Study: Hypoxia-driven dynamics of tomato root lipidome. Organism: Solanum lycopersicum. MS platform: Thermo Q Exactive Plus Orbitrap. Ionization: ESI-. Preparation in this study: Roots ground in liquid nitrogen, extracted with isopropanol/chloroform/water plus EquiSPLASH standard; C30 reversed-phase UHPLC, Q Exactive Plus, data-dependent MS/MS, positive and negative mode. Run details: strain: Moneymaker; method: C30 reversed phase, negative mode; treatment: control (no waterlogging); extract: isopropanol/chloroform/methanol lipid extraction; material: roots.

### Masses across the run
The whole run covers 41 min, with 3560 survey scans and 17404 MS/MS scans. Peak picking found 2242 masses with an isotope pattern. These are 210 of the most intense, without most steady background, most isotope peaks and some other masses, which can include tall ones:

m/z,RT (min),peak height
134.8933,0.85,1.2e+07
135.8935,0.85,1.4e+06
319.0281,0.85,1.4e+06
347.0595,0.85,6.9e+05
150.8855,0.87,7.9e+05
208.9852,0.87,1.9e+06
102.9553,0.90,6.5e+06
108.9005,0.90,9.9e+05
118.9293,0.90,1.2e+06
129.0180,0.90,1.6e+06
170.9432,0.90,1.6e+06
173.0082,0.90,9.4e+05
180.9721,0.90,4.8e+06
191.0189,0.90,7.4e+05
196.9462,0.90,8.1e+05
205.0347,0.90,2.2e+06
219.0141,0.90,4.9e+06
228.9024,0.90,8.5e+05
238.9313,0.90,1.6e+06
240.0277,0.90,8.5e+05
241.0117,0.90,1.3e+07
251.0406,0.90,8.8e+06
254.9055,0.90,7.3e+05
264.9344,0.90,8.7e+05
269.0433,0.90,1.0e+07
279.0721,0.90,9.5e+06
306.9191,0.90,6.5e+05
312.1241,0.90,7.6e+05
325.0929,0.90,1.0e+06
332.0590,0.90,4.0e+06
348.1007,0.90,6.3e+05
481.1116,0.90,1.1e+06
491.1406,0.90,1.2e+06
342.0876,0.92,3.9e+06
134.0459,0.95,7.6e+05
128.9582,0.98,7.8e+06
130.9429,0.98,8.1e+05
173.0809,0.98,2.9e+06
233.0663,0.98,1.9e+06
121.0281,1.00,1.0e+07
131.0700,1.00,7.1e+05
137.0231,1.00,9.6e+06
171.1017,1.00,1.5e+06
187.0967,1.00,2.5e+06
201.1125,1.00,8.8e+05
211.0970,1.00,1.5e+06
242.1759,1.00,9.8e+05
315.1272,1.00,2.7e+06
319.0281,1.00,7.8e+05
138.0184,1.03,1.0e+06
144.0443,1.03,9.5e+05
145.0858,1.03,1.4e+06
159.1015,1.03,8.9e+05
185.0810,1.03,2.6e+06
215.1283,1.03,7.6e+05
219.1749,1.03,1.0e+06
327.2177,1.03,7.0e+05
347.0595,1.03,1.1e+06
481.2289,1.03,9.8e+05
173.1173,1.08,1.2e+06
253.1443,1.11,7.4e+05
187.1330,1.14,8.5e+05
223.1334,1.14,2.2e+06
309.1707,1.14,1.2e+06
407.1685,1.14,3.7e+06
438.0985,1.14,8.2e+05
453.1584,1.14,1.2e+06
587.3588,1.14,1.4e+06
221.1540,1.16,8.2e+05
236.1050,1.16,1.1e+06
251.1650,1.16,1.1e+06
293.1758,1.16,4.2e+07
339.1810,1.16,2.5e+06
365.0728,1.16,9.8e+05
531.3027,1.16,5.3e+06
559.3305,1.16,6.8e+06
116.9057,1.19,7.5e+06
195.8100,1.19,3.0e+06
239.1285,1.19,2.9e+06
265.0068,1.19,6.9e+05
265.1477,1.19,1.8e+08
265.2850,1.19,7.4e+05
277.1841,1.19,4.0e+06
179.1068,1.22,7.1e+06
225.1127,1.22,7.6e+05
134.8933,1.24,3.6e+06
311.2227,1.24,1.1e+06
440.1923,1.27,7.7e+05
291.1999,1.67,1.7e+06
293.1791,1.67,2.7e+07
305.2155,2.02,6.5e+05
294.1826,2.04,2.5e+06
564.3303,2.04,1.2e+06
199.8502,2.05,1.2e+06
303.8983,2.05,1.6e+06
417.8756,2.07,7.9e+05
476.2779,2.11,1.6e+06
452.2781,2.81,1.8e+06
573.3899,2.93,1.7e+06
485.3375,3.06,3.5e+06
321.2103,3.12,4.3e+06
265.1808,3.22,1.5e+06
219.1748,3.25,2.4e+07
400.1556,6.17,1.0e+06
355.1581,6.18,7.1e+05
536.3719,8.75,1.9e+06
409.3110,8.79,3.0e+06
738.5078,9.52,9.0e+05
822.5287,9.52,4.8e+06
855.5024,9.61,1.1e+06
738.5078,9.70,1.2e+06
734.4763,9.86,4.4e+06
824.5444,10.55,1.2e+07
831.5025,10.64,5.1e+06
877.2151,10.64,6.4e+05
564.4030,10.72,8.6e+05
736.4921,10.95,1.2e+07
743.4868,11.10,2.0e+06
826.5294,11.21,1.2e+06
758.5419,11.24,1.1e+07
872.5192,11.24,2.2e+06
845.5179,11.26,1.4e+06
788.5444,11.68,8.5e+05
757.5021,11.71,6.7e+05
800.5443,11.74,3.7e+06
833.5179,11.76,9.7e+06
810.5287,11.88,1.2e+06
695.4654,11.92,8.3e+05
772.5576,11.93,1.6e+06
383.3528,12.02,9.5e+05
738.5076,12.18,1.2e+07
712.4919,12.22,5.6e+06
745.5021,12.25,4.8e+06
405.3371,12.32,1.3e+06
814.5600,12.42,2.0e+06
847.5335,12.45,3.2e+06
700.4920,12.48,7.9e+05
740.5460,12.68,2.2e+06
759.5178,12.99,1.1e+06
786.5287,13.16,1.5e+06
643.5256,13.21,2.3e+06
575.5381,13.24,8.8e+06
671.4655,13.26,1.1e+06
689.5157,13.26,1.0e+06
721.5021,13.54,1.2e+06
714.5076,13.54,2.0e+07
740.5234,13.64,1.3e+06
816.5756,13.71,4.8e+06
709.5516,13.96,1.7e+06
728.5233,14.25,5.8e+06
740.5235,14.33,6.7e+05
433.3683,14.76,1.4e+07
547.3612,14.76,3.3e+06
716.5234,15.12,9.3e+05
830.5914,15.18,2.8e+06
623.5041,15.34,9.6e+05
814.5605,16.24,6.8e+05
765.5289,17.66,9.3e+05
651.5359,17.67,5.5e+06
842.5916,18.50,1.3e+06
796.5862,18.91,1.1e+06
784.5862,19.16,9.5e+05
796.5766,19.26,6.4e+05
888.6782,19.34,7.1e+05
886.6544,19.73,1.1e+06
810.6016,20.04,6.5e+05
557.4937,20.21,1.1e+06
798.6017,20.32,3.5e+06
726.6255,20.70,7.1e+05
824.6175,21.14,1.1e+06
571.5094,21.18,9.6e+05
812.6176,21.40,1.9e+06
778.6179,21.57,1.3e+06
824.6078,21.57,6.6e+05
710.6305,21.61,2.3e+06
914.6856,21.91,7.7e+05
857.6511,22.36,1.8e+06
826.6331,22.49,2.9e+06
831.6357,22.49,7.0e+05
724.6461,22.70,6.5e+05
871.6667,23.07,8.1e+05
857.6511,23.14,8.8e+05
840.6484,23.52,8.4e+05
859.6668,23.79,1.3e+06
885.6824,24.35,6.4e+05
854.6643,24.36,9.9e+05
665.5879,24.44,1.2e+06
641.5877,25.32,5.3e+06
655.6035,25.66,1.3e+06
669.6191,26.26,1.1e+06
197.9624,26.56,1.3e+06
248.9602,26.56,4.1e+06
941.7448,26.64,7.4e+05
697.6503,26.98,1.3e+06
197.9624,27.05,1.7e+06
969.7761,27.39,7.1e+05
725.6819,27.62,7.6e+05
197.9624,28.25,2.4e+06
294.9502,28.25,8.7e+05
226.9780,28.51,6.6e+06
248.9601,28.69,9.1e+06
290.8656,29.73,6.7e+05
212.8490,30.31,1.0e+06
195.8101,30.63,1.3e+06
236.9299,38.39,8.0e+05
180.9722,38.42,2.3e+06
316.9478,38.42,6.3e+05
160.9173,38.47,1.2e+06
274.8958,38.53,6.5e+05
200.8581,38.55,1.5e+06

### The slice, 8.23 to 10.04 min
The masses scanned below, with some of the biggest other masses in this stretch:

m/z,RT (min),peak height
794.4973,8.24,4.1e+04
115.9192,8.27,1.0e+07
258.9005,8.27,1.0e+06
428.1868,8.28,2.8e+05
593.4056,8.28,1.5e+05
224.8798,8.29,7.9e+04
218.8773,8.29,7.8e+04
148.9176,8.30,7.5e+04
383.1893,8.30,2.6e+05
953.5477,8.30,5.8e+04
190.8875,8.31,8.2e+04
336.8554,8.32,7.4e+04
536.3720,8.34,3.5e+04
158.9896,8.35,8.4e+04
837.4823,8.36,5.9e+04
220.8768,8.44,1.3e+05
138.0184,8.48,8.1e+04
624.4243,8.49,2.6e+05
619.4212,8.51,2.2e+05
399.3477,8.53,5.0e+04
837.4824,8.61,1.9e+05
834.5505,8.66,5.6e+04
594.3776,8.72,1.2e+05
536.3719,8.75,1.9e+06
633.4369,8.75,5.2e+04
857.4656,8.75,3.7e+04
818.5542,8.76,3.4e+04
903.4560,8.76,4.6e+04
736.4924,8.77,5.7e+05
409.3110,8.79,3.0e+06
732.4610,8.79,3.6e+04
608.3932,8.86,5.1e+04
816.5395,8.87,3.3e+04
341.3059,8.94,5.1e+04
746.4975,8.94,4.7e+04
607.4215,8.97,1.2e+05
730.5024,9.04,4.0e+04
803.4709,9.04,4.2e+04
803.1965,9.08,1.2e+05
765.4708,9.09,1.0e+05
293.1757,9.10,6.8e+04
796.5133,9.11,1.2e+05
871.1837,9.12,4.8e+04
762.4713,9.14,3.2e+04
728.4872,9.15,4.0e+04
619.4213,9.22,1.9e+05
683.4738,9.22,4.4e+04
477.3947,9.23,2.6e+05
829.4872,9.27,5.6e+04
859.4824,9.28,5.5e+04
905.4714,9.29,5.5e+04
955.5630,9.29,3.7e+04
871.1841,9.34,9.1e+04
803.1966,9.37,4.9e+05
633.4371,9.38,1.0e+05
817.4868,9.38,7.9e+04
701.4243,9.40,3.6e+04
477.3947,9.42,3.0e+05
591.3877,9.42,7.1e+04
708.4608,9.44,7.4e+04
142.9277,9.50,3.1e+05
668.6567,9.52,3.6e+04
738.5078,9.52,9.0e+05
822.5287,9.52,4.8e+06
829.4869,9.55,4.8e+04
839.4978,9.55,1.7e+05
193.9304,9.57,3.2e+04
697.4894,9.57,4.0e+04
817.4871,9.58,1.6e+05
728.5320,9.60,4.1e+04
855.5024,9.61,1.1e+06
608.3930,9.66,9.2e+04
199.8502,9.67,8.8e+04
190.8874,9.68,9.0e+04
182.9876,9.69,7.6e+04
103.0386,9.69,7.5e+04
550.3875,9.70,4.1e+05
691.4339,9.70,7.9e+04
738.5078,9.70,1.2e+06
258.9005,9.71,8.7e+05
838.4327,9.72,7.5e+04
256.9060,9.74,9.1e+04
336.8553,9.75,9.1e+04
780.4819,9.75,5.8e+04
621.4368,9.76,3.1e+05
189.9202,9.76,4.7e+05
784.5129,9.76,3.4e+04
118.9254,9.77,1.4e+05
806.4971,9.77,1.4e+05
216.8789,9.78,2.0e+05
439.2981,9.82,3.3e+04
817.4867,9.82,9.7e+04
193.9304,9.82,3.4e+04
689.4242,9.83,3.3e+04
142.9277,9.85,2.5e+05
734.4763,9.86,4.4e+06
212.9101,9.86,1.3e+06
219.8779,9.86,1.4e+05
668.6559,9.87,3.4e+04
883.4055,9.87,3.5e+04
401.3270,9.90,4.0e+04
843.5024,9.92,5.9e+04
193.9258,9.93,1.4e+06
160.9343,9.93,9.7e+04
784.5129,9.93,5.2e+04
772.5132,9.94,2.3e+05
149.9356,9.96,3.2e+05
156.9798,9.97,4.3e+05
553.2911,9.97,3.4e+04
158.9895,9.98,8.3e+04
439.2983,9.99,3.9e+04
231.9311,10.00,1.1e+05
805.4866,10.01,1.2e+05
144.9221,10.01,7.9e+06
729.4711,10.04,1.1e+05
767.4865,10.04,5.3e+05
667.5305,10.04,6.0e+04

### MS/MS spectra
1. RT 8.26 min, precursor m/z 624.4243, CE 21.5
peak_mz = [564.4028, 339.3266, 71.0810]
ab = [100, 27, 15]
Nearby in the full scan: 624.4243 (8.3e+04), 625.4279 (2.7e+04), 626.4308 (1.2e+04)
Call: Level 3: LPC 22:0 | C30H62NO7P | [M+HCOO]-. Branching and the place of the chain on the backbone are not determined.
Peaks: 339.3266 C22H43O2- | 564.4028 C29H59NO7P- (C2H4O2 lost)

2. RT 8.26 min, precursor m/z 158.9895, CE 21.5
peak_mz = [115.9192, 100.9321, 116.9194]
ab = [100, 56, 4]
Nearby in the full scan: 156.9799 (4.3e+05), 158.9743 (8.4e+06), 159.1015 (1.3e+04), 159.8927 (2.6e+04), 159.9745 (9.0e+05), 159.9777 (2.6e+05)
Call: Likely inorganic or metal-containing ion. (p = 0.80) The spectrum may be mixed.

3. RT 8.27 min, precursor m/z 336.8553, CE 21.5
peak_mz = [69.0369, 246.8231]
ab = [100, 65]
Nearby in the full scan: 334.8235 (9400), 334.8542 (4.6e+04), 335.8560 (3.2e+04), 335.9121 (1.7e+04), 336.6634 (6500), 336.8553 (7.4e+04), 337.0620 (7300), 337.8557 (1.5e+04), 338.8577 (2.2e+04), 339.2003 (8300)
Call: Likely inorganic or metal-containing ion. This scan alone may not settle the call. (p = 0.78)

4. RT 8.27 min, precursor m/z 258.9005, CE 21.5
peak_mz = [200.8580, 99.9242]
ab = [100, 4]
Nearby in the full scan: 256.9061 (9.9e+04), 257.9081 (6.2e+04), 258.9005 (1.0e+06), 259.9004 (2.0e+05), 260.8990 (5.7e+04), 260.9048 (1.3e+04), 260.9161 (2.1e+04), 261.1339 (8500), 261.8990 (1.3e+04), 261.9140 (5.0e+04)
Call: Likely inorganic or metal-containing ion. This scan alone may not settle the call. (p = 0.78)

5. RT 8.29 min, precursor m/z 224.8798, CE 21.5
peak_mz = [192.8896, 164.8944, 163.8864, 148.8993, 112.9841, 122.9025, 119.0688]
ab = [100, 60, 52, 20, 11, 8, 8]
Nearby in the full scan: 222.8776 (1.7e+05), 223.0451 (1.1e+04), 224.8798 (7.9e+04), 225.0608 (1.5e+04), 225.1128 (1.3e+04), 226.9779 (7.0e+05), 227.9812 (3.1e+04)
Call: Likely inorganic or metal-containing ion. (p = 0.80)

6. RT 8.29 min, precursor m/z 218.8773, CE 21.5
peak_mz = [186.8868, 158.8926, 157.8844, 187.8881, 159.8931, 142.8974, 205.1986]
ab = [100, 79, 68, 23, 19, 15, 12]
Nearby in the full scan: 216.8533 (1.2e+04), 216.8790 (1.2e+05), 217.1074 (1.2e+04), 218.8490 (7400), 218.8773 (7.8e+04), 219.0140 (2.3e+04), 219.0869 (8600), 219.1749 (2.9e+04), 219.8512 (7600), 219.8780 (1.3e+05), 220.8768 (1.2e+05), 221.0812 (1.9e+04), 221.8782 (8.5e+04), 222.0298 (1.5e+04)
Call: Likely inorganic or metal-containing ion. (p = 0.80)

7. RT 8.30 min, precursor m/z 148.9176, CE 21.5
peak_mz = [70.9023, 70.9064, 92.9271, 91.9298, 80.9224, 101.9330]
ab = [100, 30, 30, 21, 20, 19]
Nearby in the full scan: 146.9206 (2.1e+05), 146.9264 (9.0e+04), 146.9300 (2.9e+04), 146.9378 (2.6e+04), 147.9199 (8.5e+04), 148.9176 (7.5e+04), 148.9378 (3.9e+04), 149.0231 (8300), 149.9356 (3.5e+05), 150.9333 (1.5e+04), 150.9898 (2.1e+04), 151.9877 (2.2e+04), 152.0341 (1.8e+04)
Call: Likely inorganic or metal-containing ion. (p = 0.80)

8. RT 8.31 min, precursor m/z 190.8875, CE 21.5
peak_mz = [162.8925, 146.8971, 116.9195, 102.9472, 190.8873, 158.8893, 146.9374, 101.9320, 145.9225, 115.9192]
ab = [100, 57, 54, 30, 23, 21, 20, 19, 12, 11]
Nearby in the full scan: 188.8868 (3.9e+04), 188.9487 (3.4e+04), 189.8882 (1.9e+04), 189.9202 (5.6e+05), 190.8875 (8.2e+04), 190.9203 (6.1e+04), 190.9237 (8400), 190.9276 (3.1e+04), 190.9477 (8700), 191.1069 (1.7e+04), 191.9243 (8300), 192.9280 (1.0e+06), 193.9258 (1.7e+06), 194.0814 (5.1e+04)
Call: Likely inorganic or metal-containing ion. (p = 0.80) The spectrum may be mixed.

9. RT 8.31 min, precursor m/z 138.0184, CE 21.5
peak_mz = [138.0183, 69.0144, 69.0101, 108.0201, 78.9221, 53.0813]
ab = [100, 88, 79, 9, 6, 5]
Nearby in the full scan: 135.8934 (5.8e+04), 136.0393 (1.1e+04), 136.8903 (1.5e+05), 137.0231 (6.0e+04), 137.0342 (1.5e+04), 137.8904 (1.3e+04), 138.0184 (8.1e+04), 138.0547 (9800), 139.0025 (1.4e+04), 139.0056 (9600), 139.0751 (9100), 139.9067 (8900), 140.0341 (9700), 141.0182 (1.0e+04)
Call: Likely inorganic or metal-containing ion. This scan alone may not settle the call. (p = 0.78)

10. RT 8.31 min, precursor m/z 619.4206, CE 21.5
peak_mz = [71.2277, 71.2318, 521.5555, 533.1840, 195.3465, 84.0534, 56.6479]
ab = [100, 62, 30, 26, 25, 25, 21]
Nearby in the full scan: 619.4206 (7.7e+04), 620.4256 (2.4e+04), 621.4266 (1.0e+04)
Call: Best ion formula, uncertain: C36H59O8-. This scan alone may not settle the call. Some main peaks are unassigned, so the spectrum may be mixed.

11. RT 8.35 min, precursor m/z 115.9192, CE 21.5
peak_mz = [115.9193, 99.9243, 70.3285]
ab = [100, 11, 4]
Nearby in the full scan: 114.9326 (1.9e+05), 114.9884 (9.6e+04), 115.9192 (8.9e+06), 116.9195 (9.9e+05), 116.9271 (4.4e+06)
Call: Likely inorganic or metal-containing ion. This scan alone may not settle the call. (p = 0.78)

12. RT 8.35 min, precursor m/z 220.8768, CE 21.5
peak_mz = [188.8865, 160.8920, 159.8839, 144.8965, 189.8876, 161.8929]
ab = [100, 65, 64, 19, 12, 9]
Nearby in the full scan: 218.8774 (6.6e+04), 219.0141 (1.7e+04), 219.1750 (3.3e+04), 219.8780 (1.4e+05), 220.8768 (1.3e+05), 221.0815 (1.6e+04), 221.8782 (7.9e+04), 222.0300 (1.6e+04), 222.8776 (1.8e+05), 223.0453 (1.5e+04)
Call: Likely inorganic or metal-containing ion. (p = 0.80)

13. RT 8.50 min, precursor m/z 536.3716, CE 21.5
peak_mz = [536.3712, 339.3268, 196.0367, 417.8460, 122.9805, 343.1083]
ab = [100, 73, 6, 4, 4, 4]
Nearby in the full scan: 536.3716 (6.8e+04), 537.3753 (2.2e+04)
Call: LPE 22:0, C27H56NO7P, [M-H]-; lysophosphatidylethanolamine by its class-specific fragments. Branching and the place of the chain on the backbone are not determined.
Peaks: 339.3268 C22H43O2- | 536.3712 precursor

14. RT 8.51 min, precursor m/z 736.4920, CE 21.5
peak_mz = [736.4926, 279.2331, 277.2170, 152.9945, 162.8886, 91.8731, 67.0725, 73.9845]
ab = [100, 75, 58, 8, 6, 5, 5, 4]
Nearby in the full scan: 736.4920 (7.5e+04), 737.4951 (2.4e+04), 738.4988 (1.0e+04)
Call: C41H71NO8P-; most likely C41H72NO8P as [M-H]-. No structure assigned. (p = 0.99).
Peaks: 277.2170 C18H29O2- | 279.2331 C18H31O2- | 736.4926 precursor

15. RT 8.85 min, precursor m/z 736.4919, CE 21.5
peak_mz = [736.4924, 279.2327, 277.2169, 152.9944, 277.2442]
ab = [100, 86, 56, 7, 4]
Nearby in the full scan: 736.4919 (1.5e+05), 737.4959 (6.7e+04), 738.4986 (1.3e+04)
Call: C41H71NO8P-; most likely C41H72NO8P as [M-H]-. No structure assigned. (p = 1.00).
Peaks: 277.2169 C18H29O2- | 279.2327 C18H31O2- | 736.4924 precursor

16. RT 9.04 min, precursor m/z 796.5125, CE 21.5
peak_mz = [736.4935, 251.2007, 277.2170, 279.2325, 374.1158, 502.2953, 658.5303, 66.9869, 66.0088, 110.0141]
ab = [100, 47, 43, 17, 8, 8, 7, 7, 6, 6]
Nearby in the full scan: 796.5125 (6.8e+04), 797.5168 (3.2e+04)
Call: Fragments are those of a phosphatidylcholine. Mass fits PC 16:2_18:3, C42H74NO8P, as [M+HCOO]-. Chain lengths come from the fragments; sn-positions and double-bond positions are open.
Peaks: 251.2007 C16H27O2- | 277.2170 C18H29O2- | 279.2325 C18H31O2- | 374.1158 C19H21NO5P-

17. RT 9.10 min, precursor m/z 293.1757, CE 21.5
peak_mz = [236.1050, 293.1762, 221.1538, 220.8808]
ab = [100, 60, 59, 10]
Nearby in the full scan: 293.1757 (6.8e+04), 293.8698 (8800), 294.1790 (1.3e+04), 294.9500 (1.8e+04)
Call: Ion formula C17H25O4-; adduct and structure open. (p = 0.99).
Peaks: 221.1538 C14H21O2- (C3H4O2 lost) | 236.1050 C13H16O4-• | 293.1762 precursor

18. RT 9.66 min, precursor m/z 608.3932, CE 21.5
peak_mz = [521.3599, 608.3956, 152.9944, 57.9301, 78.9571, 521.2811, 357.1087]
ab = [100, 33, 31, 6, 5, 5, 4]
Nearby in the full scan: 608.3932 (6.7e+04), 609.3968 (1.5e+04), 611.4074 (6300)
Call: Probably PS O-24:0, C30H60NO9P, as [M-H]-. (p = 0.85).
Peaks: 521.3599 C27H54O7P- (C3H5NO2 lost) | 608.3956 precursor

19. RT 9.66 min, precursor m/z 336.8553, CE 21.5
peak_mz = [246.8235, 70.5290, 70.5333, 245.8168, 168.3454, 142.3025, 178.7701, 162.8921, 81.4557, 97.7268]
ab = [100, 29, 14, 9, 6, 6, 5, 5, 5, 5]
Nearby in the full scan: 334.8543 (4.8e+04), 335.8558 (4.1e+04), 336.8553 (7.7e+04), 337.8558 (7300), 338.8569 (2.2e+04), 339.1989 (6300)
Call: Likely inorganic or metal-containing ion. (p = 0.80)

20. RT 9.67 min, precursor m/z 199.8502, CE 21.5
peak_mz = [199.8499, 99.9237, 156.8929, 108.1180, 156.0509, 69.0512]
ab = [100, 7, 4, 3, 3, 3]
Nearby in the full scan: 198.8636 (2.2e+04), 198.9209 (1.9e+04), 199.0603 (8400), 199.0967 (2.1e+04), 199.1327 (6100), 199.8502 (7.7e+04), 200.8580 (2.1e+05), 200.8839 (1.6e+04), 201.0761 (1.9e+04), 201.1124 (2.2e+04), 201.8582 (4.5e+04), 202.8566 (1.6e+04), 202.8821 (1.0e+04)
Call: Likely inorganic or metal-containing ion. This scan alone may not settle the call. (p = 0.78)

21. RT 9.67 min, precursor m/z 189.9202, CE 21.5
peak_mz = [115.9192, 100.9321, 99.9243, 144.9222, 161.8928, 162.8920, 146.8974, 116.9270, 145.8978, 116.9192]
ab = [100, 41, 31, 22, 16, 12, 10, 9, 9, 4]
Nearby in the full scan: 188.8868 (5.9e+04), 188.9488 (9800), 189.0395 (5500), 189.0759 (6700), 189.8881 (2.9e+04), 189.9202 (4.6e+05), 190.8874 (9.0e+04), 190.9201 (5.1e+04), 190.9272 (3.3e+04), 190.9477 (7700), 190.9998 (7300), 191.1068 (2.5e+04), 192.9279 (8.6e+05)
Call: Likely inorganic or metal-containing ion. (p = 0.80)

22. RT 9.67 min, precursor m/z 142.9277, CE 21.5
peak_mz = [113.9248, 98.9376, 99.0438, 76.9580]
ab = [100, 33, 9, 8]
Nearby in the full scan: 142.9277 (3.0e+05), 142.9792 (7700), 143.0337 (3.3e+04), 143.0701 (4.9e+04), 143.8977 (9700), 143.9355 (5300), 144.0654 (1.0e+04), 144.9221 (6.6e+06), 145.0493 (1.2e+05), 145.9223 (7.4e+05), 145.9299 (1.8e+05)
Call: Likely inorganic or metal-containing ion. (p = 0.80)

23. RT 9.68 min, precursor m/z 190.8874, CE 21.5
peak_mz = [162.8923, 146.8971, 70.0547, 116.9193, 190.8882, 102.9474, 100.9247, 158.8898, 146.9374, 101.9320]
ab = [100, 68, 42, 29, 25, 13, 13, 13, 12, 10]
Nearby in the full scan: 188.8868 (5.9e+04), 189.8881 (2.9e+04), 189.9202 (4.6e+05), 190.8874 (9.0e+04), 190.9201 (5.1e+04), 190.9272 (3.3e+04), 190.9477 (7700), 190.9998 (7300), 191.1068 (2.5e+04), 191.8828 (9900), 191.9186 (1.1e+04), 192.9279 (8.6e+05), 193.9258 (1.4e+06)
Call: Likely inorganic or metal-containing ion. (p = 0.80) The spectrum may be mixed.

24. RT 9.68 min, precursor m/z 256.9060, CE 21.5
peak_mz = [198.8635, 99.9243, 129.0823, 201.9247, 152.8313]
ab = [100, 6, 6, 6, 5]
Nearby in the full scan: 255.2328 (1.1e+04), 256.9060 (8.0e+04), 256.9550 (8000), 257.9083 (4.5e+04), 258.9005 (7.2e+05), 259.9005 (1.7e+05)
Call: Likely inorganic or metal-containing ion. (p = 0.65)

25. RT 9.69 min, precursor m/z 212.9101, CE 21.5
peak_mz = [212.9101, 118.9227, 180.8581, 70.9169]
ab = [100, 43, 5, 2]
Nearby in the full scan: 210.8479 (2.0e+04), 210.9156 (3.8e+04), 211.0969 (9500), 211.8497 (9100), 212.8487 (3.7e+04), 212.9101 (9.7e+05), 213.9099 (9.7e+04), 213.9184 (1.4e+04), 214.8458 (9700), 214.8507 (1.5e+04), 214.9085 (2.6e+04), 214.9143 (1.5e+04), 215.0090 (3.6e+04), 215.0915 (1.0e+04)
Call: Likely inorganic or metal-containing ion. (p = 0.80)

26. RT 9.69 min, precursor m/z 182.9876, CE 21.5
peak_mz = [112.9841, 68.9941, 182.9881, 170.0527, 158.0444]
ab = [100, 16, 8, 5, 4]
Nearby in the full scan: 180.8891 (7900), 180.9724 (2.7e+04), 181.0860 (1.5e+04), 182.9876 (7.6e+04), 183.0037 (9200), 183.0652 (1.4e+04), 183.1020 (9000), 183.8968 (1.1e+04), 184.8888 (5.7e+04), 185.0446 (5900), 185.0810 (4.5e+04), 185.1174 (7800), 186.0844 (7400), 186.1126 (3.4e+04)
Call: Likely inorganic or metal-containing ion. This scan alone may not settle the call. (p = 0.78)

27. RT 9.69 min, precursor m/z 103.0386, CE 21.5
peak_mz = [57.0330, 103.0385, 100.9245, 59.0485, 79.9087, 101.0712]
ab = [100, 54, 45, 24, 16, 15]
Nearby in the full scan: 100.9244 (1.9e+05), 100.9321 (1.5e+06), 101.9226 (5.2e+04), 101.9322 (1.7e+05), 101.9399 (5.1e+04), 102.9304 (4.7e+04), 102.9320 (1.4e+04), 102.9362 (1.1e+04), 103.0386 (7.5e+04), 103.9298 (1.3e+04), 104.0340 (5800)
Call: Neutral losses: CO2 to 59.0485, CH2O2 to 57.0330. No formula scored well. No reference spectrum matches.

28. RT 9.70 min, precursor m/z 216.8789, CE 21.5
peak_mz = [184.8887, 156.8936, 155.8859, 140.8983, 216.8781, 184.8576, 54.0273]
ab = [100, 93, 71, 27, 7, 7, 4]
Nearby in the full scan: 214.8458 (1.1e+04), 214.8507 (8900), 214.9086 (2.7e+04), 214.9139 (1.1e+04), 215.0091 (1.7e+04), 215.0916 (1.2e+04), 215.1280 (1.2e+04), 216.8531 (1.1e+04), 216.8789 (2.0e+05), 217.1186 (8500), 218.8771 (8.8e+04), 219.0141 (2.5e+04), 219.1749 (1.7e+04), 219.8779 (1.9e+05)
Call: Likely inorganic or metal-containing ion. (p = 0.80)

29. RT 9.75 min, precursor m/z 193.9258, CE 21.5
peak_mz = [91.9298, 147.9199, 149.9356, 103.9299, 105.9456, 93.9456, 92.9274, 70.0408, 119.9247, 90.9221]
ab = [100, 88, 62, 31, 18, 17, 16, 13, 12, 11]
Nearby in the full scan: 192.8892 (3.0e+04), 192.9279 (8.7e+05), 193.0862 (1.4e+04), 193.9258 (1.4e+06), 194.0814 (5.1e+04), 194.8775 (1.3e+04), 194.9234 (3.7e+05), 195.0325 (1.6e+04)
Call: Likely inorganic or metal-containing ion. (p = 0.80)

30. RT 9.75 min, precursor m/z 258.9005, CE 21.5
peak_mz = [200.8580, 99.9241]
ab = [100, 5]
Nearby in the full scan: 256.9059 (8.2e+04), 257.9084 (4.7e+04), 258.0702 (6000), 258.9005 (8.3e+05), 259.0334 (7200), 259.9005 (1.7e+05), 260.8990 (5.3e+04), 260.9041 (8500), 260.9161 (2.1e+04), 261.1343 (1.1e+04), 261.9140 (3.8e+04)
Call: Likely inorganic or metal-containing ion. This scan alone may not settle the call. (p = 0.78)

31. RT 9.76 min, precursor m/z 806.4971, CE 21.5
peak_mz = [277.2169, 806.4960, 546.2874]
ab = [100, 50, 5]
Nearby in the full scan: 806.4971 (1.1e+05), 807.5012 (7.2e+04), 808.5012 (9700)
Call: Probably PS 38:6, C44H74NO10P, as [M-H]-. (p = 0.83).
Peaks: 277.2169 C18H29O2- | 806.4960 precursor

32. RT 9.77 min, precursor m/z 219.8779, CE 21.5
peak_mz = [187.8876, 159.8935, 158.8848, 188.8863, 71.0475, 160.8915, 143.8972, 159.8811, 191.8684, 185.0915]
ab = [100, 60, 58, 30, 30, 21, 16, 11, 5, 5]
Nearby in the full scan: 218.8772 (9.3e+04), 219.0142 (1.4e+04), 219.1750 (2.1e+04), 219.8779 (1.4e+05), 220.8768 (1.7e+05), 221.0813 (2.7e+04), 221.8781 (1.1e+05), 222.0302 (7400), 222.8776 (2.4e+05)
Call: Likely inorganic or metal-containing ion. (p = 0.80)

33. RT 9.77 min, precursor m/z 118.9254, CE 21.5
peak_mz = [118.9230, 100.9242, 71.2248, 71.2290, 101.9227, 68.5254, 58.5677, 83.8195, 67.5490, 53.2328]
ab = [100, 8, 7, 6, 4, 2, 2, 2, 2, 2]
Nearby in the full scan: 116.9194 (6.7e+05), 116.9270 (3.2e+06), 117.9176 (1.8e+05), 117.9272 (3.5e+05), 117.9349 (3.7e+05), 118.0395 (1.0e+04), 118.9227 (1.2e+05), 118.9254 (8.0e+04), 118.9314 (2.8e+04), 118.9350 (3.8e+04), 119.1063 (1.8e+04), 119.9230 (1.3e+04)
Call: Likely inorganic or metal-containing ion. This scan alone may not settle the call. (p = 0.78) The spectrum may be mixed.

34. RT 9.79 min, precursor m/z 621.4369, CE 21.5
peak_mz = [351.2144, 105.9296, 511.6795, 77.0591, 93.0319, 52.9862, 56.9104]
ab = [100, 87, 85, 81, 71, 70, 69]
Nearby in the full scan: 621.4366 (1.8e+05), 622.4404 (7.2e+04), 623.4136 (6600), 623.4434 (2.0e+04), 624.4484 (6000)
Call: Best ion formula, uncertain: C36H61O8-. Some main peaks are unassigned, so the spectrum may be mixed.

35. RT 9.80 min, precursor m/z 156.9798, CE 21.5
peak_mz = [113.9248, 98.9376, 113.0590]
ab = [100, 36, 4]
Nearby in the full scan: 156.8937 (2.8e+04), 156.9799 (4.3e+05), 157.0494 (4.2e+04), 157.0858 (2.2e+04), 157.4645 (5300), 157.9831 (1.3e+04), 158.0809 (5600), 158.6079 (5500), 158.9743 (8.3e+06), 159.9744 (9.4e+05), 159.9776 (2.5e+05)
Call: Likely inorganic or metal-containing ion. (p = 0.80)

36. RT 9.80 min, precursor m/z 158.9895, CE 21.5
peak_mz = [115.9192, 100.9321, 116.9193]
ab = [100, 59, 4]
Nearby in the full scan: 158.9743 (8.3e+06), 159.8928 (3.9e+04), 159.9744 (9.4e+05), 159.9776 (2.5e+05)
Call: Likely inorganic or metal-containing ion. (p = 0.80) The spectrum may be mixed.

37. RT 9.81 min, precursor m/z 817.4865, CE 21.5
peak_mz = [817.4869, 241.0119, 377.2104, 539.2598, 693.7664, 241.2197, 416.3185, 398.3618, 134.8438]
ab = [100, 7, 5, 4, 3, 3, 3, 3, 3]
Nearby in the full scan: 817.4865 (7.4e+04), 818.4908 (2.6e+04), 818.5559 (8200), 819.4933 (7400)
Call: Probably PI 33:3, C42H75O13P, as [M-H]-.

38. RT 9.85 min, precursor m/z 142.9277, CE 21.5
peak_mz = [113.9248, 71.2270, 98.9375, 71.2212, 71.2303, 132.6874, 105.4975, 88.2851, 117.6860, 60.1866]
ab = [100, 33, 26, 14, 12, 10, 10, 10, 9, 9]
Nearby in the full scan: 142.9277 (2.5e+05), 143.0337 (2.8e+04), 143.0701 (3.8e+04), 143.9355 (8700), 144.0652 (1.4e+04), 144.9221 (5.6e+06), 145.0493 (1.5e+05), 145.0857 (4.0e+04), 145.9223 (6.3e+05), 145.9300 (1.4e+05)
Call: Likely inorganic or metal-containing ion. This scan alone may not settle the call. (p = 0.78)

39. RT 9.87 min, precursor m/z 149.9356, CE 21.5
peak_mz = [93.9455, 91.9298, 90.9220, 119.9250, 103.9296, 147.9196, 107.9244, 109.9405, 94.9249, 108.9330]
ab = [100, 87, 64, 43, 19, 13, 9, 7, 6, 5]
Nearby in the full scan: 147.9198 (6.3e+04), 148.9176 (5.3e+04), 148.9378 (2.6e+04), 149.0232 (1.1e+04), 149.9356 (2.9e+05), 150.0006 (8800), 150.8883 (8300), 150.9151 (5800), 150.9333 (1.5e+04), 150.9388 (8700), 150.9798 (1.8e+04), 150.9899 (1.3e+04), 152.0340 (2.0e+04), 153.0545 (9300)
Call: Likely inorganic or metal-containing ion. (p = 0.80)

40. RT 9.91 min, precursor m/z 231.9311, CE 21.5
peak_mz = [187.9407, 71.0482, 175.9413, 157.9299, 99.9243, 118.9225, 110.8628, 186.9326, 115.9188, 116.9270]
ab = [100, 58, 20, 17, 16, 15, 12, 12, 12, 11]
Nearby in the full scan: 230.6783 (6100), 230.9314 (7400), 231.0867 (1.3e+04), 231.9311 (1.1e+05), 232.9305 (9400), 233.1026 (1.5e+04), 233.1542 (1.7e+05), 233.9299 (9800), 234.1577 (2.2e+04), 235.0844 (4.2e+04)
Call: Likely inorganic or metal-containing ion. (p = 0.80)

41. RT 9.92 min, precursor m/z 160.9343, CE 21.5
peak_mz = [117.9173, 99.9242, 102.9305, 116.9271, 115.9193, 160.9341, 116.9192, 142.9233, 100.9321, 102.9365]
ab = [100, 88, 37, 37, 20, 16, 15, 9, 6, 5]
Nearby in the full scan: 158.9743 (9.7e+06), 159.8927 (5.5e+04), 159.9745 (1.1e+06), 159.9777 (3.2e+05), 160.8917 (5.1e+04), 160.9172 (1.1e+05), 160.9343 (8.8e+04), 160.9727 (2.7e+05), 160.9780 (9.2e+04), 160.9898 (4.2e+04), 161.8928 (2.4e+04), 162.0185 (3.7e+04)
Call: Likely inorganic or metal-containing ion. (p = 0.80) The spectrum may be mixed.

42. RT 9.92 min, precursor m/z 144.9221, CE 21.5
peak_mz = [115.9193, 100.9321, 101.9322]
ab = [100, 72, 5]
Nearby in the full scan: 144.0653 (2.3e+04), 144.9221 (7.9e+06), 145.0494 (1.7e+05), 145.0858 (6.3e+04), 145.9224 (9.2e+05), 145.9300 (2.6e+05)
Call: Likely inorganic or metal-containing ion. (p = 0.80)

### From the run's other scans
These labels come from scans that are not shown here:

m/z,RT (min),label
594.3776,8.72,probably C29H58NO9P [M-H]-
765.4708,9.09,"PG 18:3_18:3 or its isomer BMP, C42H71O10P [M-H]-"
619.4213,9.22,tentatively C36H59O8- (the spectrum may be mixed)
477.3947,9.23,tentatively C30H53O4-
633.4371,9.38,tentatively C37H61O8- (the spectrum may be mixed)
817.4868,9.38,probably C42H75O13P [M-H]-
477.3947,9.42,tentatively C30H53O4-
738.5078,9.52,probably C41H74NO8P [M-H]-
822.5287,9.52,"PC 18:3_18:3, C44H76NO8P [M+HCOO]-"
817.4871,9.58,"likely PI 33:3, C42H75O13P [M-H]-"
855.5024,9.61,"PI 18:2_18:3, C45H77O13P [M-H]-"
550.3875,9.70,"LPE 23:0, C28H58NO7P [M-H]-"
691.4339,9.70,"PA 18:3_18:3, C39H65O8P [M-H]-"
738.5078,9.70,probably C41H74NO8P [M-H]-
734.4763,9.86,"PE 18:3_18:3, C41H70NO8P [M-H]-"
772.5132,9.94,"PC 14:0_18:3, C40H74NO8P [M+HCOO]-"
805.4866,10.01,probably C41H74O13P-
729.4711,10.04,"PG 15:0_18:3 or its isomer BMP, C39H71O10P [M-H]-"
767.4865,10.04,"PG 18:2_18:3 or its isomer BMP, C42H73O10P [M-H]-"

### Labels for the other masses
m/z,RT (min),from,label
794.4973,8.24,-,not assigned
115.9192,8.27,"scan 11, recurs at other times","probably an inorganic or metal-containing ion (perhaps background, or a peak's tail)"
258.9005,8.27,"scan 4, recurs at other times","probably an inorganic or metal-containing ion (perhaps background, or a peak's tail)"
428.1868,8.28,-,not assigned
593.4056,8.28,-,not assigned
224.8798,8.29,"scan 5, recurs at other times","probably an inorganic or metal-containing ion (perhaps background, or a peak's tail)"
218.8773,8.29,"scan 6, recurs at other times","probably an inorganic or metal-containing ion (perhaps background, or a peak's tail)"
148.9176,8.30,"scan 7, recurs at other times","probably an inorganic or metal-containing ion (perhaps background, or a peak's tail)"
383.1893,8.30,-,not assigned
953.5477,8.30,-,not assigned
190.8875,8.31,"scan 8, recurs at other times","probably an inorganic or metal-containing ion (perhaps background, or a peak's tail)"
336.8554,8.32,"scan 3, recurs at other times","probably an inorganic or metal-containing ion (perhaps background, or a peak's tail)"
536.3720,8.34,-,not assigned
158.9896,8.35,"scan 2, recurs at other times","probably an inorganic or metal-containing ion (perhaps background, or a peak's tail)"
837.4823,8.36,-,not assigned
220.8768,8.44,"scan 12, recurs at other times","probably an inorganic or metal-containing ion (perhaps background, or a peak's tail)"
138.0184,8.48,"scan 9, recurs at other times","probably an inorganic or metal-containing ion (perhaps background, or a peak's tail)"
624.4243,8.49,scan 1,"LPC 22:0, C30H62NO7P [M+HCOO]-"
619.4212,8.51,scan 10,tentatively C36H59O8- (the spectrum may be mixed)
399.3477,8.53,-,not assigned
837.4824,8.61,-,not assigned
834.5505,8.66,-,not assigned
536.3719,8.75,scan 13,"LPE 22:0, C27H56NO7P [M-H]-"
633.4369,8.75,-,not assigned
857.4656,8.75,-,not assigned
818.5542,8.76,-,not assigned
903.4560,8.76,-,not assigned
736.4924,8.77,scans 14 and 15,probably C41H72NO8P [M-H]-
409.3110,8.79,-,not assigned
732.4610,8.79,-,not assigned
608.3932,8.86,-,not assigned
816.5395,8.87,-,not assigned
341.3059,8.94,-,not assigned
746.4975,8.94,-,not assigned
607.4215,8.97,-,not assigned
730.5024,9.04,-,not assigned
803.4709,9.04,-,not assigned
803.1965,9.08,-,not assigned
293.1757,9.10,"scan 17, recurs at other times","C17H25O4- (perhaps background, or a peak's tail)"
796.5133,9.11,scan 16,"PC 16:2_18:3, C42H74NO8P [M+HCOO]-"
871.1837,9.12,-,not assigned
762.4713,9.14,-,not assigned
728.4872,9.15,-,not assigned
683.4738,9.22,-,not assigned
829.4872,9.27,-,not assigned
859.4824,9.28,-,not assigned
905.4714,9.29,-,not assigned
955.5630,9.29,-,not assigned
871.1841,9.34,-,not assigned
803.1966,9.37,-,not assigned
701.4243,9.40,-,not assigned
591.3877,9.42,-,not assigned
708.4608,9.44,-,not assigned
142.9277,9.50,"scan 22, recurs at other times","probably an inorganic or metal-containing ion (perhaps background, or a peak's tail)"
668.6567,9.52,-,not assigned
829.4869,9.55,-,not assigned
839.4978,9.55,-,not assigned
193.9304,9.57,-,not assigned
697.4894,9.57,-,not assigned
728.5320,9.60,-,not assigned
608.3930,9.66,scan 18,"likely PS O-24:0, C30H60NO9P [M-H]-"
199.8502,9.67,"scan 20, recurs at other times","probably an inorganic or metal-containing ion (perhaps background, or a peak's tail)"
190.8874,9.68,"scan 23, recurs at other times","probably an inorganic or metal-containing ion (perhaps background, or a peak's tail)"
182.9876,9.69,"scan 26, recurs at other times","probably an inorganic or metal-containing ion (perhaps background, or a peak's tail)"
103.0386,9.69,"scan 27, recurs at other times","not assigned (perhaps background, or a peak's tail)"
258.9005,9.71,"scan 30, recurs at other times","probably an inorganic or metal-containing ion (perhaps background, or a peak's tail)"
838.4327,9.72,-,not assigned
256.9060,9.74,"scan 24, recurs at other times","probably an inorganic or metal-containing ion (perhaps background, or a peak's tail)"
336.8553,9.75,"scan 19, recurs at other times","probably an inorganic or metal-containing ion (perhaps background, or a peak's tail)"
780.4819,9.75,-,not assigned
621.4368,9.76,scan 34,tentatively C36H61O8- (the spectrum may be mixed)
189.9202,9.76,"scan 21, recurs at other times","probably an inorganic or metal-containing ion (perhaps background, or a peak's tail)"
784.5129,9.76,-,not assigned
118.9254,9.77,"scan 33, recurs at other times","probably an inorganic or metal-containing ion (perhaps background, or a peak's tail)"
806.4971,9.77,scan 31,"likely PS 38:6, C44H74NO10P [M-H]-"
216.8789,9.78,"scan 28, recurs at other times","probably an inorganic or metal-containing ion (perhaps background, or a peak's tail)"
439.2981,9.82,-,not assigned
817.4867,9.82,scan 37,"likely PI 33:3, C42H75O13P [M-H]-"
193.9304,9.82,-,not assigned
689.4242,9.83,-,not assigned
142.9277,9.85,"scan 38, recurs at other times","probably an inorganic or metal-containing ion (perhaps background, or a peak's tail)"
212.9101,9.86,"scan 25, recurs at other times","probably an inorganic or metal-containing ion (perhaps background, or a peak's tail)"
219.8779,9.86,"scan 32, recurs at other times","probably an inorganic or metal-containing ion (perhaps background, or a peak's tail)"
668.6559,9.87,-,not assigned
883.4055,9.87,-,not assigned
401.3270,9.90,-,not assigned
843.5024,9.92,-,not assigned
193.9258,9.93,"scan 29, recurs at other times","probably an inorganic or metal-containing ion (perhaps background, or a peak's tail)"
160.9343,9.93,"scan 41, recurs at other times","probably an inorganic or metal-containing ion (perhaps background, or a peak's tail)"
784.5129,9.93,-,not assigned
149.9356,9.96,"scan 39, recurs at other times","probably an inorganic or metal-containing ion (perhaps background, or a peak's tail)"
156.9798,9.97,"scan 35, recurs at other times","probably an inorganic or metal-containing ion (perhaps background, or a peak's tail)"
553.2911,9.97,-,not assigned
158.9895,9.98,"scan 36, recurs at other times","probably an inorganic or metal-containing ion (perhaps background, or a peak's tail)"
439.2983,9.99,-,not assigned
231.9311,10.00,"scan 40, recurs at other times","probably an inorganic or metal-containing ion (perhaps background, or a peak's tail)"
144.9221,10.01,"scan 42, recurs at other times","probably an inorganic or metal-containing ion (perhaps background, or a peak's tail)"
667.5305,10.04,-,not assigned